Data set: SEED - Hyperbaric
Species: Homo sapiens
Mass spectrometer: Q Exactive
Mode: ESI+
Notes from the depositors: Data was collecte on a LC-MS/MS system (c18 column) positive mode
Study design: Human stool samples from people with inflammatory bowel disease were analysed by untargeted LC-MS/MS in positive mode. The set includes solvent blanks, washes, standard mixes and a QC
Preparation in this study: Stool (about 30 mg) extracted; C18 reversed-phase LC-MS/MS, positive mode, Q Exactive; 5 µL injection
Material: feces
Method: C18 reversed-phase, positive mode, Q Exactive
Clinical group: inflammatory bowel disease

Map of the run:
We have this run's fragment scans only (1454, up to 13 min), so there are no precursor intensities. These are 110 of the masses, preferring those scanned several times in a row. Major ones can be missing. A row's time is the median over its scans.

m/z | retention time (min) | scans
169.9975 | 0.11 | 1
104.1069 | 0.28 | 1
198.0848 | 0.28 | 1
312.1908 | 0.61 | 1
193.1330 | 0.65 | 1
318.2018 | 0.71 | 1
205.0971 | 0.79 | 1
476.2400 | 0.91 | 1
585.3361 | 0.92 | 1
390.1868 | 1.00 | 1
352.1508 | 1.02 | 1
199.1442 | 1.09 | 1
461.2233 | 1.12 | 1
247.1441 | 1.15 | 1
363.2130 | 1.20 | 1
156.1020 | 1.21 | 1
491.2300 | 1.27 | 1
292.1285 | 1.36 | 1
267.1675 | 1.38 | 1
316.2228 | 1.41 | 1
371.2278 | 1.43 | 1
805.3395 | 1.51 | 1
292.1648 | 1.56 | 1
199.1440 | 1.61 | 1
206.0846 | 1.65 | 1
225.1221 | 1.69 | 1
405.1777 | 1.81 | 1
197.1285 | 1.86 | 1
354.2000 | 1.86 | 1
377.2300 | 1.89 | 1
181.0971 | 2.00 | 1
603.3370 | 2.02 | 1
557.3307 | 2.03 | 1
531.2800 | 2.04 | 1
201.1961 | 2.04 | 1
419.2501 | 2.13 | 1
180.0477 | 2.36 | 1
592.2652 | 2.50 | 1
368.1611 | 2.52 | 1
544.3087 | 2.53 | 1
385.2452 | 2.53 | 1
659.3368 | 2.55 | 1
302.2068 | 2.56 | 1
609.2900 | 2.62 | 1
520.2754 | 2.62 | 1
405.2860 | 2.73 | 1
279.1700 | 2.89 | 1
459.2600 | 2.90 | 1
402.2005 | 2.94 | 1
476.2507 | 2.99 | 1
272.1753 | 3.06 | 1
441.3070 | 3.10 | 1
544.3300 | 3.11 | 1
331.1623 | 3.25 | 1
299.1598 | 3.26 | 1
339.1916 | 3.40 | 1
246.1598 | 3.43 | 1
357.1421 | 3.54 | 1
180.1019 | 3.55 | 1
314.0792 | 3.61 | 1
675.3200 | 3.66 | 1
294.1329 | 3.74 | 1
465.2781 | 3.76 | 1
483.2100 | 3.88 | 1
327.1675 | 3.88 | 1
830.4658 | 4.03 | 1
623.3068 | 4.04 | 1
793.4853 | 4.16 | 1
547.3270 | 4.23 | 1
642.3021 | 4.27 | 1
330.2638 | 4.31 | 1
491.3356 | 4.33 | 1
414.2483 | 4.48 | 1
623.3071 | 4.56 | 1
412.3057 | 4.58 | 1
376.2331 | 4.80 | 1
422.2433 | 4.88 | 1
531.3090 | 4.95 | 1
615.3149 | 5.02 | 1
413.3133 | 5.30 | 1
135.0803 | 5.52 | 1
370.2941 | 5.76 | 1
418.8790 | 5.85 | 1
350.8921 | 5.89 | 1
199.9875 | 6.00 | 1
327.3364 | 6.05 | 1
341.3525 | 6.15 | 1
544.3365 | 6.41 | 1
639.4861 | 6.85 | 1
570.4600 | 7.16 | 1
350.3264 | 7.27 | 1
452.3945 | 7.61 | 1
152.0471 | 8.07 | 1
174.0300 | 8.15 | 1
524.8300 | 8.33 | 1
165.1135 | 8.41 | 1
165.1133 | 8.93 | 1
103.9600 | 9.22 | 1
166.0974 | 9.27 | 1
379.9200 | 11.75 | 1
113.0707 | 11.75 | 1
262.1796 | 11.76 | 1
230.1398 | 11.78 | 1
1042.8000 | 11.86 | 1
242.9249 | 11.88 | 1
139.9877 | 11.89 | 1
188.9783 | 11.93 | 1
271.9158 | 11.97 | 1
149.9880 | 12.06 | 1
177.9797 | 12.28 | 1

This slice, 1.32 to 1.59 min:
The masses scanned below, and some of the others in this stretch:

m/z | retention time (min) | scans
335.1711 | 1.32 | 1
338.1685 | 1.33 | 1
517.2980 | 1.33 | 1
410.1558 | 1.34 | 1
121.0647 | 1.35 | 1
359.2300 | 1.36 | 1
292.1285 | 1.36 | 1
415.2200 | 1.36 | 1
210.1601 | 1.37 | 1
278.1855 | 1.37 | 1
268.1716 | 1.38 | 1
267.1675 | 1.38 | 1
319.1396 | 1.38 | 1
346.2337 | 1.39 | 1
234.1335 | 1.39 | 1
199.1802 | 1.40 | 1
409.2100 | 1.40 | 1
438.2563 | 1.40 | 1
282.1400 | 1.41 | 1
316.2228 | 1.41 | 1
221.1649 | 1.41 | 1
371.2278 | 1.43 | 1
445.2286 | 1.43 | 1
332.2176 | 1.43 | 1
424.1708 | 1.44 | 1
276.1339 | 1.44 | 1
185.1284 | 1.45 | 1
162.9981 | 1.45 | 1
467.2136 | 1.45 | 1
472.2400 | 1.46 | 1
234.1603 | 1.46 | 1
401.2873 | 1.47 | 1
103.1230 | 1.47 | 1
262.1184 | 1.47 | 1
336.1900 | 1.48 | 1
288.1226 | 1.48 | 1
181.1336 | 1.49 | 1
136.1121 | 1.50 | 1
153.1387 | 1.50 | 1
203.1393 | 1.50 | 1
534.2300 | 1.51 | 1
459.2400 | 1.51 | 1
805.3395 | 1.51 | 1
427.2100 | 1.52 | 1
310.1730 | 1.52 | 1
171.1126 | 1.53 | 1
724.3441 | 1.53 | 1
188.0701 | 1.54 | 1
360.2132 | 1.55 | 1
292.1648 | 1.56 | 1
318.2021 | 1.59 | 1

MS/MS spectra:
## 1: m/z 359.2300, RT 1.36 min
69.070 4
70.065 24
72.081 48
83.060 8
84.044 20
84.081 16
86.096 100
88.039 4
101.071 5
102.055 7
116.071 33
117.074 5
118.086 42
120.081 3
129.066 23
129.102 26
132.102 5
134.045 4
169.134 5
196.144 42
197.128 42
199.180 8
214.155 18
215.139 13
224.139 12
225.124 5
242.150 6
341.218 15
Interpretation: Fragment formulas: 196.144 C10H18N3O+, 86.096 C5H12N+, 72.081 C4H10N+. Likely formula C16H30N4O5 ([M+H]+, ion C16H31N4O5+).
Structure candidates for C16H30N4O5 [M+H]+, most likely first:
Gln-Leu-Val, CC(C)CC(NC(=O)C(N)CCC(N)=O)C(=O)NC(C(=O)O)C(C)C, p=0.12
Gln-Ile-Val, CCC(C)C(NC(=O)C(N)CCC(N)=O)C(=O)NC(C(=O)O)C(C)C, p=0.08
something else, p=0.80

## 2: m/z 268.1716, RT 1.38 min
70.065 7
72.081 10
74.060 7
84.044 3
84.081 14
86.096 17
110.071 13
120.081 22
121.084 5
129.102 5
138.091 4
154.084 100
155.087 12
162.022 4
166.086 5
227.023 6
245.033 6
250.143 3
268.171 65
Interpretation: Likely formula C12H24N2O3 ([M+Na]+, ion C12H24N2NaO3+). Likely class: Carboxylic acids and derivatives. The selected precursor is its M+1 isotope peak.

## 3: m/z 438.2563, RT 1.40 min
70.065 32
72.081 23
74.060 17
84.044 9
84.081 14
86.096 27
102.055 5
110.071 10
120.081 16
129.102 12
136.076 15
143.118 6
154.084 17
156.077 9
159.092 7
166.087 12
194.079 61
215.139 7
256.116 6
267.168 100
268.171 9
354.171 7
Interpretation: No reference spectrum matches. No formula scored well. By mass alone: 120.081 C8H10N+, 86.096 C5H12N+, 74.060 C3H8NO+, 72.081 C4H10N+, 70.065 C4H8N+. Often a marker: 120.081 (phenylalanine immonium), 86.096 (leucine or isoleucine immonium), 70.065 (proline immonium); isomers are possible.

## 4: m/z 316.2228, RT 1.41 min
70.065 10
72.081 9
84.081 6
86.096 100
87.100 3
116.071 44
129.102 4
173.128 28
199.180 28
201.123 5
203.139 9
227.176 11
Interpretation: Peaks explained: 173.128 C8H17N2O2+, 116.071 C5H10NO2+, 86.096 C5H12N+. Likely formula C15H29N3O4 ([M+H]+, ion C15H30N3O4+).

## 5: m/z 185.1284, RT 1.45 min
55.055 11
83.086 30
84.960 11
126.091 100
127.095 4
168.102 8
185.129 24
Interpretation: Assigned product ions: 168.102 C9H14NO2+, 126.091 C7H12NO+, 83.086 C6H11+, 55.055 C4H7+. Composition C9H17N2O2+; not identified further.

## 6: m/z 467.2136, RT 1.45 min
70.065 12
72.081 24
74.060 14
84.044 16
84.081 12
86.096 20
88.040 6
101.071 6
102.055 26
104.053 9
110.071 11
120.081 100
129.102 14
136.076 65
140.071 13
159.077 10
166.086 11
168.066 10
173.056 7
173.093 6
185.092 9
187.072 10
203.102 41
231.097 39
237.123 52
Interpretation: Fragments: 136.076 C8H10NO+, 120.081 C8H10N+. Composition C21H31N4O8+; not identified further.

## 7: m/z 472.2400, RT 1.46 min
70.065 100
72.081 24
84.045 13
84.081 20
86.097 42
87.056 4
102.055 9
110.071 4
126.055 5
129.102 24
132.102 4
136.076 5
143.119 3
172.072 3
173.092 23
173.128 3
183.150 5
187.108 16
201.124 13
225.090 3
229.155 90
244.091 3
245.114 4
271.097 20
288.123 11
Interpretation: Fragment formulas: 229.155 C11H21N2O3+, 86.097 C5H12N+, 72.081 C4H10N+, 70.065 C4H8N+. Likely formula C20H33N5O8 ([M+H]+, ion C20H34N5O8+).

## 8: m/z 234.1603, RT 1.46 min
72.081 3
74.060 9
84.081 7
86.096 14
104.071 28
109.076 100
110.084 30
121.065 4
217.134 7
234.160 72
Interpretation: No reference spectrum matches. Candidate ion formulas, none certain: C13H20N3O+ 0.84. The first would be C13H19N3O as [M+H]+. Assuming C13H20N3O+: assigned ions: 109.076 C6H9N2+, 86.096 C5H12N+, 84.081 C5H10N+, 74.060 C3H8NO+.

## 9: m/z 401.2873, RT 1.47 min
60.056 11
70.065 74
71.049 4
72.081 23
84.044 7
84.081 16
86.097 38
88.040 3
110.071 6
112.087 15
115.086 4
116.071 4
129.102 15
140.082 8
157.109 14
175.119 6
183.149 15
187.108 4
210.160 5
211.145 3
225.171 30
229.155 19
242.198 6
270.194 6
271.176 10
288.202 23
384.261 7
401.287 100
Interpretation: Likely formula C18H36N6O4 ([M+H]+, ion C18H37N6O4+). Likely class: Polypeptides.
Structure candidates for C18H36N6O4 [M+H]+, most likely first:
Arg-Ile-Ile, CCC(C)C(NC(=O)C(NC(=O)C(N)CCCN=C(N)N)C(C)CC)C(=O)O, p=0.08
Arg-Ile-Leu, CCC(C)C(NC(=O)C(N)CCCN=C(N)N)C(=O)NC(CC(C)C)C(=O)O, p=0.04
Arg-Leu-Ile, CCC(C)C(NC(=O)C(CC(C)C)NC(=O)C(N)CCCN=C(N)N)C(=O)O, p=0.04
something else, p=0.84

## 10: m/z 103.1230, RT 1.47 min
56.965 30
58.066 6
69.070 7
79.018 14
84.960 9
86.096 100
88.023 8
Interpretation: Tentatively Cadaverine, NCCCCCN (C5H14N2, [M+H]+). This spectrum alone may not be enough to confirm it.
Structure candidates for C5H14N2 [M+H]+, most likely first:
Cadaverine, NCCCCCN, p=0.51
something else, p=0.49

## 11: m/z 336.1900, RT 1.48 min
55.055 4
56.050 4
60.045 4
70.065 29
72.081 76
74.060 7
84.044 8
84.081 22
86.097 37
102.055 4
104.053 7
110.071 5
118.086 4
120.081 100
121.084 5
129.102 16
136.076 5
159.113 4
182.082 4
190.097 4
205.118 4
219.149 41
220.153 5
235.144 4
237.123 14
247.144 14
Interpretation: Fragments: 120.081 C8H10N+, 72.081 C4H10N+. Likely formula C17H25N3O4 ([M+H]+, ion C17H26N3O4+).
Structure candidates for C17H25N3O4 [M+H]+, most likely first:
Phe-Val-Ala, CC(NC(=O)C(NC(=O)C(N)Cc1ccccc1)C(C)C)C(=O)O, p=0.45
Phe-Ala-Val, CC(NC(=O)C(N)Cc1ccccc1)C(=O)NC(C(=O)O)C(C)C, p=0.08
something else, p=0.47

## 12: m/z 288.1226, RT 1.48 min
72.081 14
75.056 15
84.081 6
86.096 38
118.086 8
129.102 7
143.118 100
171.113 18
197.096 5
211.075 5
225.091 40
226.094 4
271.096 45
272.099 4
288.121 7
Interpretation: Ion formula probably C16H18NO4+. This ion alone may not settle the call.

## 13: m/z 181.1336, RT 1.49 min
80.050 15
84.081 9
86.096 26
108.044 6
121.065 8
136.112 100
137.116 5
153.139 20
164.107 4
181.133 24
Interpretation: Assigned product ions: 153.139 C9H17N2+, 136.112 C9H14N+, 86.096 C5H12N+, 80.050 C5H6N+. Likely formula C10H16N2O ([M+H]+, ion C10H17N2O+).
Structure candidates for C10H16N2O [M+H]+, most likely first:
NCCCCCn1cccc1C=O (in silico), p=0.19
something else, p=0.81

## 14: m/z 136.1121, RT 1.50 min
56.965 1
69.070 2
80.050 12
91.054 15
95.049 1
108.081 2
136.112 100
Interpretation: Fragment formulas: 108.081 C7H10N+, 91.054 C7H7+, 80.050 C5H6N+, 69.070 C5H9+. Composition C9H14N+; not identified further. Possibly formed in the source.

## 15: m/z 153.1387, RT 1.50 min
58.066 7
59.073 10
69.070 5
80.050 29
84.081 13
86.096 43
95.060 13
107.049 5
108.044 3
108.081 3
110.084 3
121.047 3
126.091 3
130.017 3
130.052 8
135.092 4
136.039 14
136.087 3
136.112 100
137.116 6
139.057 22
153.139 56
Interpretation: Composition C9H17N2+; not identified further. Possibly formed in the source.

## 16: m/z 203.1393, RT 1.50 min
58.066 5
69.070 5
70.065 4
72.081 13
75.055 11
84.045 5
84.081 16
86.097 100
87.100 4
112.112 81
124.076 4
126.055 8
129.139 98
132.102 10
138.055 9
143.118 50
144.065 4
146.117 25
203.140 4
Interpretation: Fragments: 129.139 C7H17N2+, 86.097 C5H12N+. Composition C9H19N2O3+; not identified further. Likely class: Carboxylic acids and derivatives.

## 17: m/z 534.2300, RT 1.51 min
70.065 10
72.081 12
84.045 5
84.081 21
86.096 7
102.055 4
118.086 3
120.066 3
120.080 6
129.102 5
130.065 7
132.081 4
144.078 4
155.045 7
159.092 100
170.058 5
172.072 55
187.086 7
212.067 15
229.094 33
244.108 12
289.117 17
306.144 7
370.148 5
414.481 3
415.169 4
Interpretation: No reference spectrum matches. No formula scored well. By mass alone: 172.072 C6H10N3O3+, 159.092 C10H11N2+, 84.081 C5H10N+, 72.081 C4H10N+, 70.065 C4H8N+. Often a marker: 159.092 (tryptophan immonium), 84.081 (lysine or pipecolate immonium); isomers are possible.

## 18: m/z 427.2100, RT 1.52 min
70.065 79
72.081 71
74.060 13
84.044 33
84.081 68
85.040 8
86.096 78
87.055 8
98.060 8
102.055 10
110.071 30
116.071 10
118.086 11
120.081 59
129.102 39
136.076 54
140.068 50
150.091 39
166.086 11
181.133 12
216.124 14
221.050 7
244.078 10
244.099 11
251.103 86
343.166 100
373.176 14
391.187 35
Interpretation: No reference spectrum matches. No formula scored well. By mass alone: 120.081 C8H10N+, 86.096 C5H12N+, 84.081 C5H10N+, 72.081 C4H10N+, 70.065 C4H8N+. Often a marker: 120.081 (phenylalanine immonium), 86.096 (leucine or isoleucine immonium), 84.081 (lysine or pipecolate immonium); isomers are possible.

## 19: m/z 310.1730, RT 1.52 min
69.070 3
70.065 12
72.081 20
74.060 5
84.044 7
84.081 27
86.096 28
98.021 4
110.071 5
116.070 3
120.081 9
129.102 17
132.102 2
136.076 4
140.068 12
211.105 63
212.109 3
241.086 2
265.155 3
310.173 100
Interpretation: Assigned ions: 211.105 C8H16N2NaO3+, 86.096 C5H12N+. Likely formula C13H25N3O4 ([M+Na]+, ion C13H25N3NaO4+).
Structure candidates for C13H25N3O4 [M+Na]+, most likely first:
Gly-Ile-Val, CCC(C)C(NC(=O)CN)C(=O)NC(C(=O)O)C(C)C, p=0.13
Gly-Leu-Val, CC(C)CC(NC(=O)CN)C(=O)NC(C(=O)O)C(C)C, p=0.04
Ile-Gly-Val, CCC(C)C(N)C(=O)NCC(=O)NC(C(=O)O)C(C)C, p=0.03
something else, p=0.80

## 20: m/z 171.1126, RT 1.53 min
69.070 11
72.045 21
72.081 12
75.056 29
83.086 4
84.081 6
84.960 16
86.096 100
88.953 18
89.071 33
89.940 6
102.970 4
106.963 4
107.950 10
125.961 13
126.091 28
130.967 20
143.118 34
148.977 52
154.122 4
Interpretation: Assigned ions: 143.118 C7H15N2O+, 89.071 C3H9N2O+, 86.096 C5H12N+. Composition C8H15N2O2+; not identified further. Possibly formed in the source.

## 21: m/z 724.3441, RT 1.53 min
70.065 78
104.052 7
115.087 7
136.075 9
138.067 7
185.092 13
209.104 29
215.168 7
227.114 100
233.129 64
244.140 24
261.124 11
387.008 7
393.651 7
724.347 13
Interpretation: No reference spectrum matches. No formula scored well. By mass alone: 115.087 C5H11N2O+, 70.065 C4H8N+. Often a marker: 70.065 (proline immonium); isomers are possible.

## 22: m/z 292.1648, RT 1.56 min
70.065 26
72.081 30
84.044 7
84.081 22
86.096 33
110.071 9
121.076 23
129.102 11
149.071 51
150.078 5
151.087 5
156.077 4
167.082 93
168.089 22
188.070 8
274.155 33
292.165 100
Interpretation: Assigned product ions: 274.155 C15H20N3O2+, 167.082 C8H11N2O2+, 149.071 C8H9N2O+, 86.096 C5H12N+. Ion formula probably C15H22N3O3+.

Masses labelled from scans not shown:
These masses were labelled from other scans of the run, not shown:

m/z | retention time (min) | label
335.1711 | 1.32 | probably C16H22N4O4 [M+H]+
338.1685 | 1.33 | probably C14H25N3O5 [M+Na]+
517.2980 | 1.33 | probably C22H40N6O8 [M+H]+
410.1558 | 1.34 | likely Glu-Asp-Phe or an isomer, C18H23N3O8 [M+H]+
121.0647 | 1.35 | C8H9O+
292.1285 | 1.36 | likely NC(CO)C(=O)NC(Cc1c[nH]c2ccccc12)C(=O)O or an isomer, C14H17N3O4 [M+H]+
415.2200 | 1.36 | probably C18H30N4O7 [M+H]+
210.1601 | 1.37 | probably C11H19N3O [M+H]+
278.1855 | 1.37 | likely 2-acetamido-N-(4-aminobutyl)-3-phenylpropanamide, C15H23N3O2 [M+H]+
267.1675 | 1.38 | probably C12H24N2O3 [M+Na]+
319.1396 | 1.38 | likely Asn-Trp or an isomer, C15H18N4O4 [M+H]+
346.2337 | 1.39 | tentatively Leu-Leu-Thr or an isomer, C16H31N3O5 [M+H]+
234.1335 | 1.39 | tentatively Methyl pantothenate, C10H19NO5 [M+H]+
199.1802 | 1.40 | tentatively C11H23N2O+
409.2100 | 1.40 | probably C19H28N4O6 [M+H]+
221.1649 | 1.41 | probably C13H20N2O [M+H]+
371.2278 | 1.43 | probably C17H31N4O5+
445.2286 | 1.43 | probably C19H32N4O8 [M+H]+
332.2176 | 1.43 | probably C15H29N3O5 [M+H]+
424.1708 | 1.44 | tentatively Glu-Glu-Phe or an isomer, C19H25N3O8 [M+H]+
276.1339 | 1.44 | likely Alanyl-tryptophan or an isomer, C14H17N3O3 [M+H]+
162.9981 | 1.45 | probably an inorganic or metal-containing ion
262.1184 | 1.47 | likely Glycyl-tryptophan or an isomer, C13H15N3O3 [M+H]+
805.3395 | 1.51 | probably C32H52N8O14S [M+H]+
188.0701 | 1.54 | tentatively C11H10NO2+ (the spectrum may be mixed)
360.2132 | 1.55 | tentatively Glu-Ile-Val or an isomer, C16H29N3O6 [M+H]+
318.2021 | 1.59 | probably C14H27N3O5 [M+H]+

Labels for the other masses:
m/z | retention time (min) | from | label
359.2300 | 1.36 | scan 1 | probably C16H30N4O5 [M+H]+
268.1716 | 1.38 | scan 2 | perhaps an isotope peak of C12H24N2NaO3+
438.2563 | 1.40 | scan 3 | unknown
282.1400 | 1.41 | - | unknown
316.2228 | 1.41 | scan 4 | probably C15H29N3O4 [M+H]+
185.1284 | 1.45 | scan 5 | C9H17N2O2+
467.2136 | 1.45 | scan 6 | C21H31N4O8+
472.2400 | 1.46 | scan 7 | probably C20H33N5O8 [M+H]+
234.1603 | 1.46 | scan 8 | unknown
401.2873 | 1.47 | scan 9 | probably C18H36N6O4 [M+H]+
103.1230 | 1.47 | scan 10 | tentatively Cadaverine, C5H14N2 [M+H]+
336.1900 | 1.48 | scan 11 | probably C17H25N3O4 [M+H]+
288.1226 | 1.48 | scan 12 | tentatively C16H18NO4+
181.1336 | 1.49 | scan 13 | probably C10H16N2O [M+H]+
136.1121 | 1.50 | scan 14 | C9H14N+
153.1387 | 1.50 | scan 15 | C9H17N2+
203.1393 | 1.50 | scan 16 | C9H19N2O3+
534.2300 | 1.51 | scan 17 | unknown
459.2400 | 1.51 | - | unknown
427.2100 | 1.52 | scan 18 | unknown
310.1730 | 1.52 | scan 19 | probably C13H25N3O4 [M+Na]+
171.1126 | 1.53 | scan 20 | C8H15N2O2+
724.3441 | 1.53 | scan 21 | unknown
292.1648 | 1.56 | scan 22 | tentatively C15H22N3O3+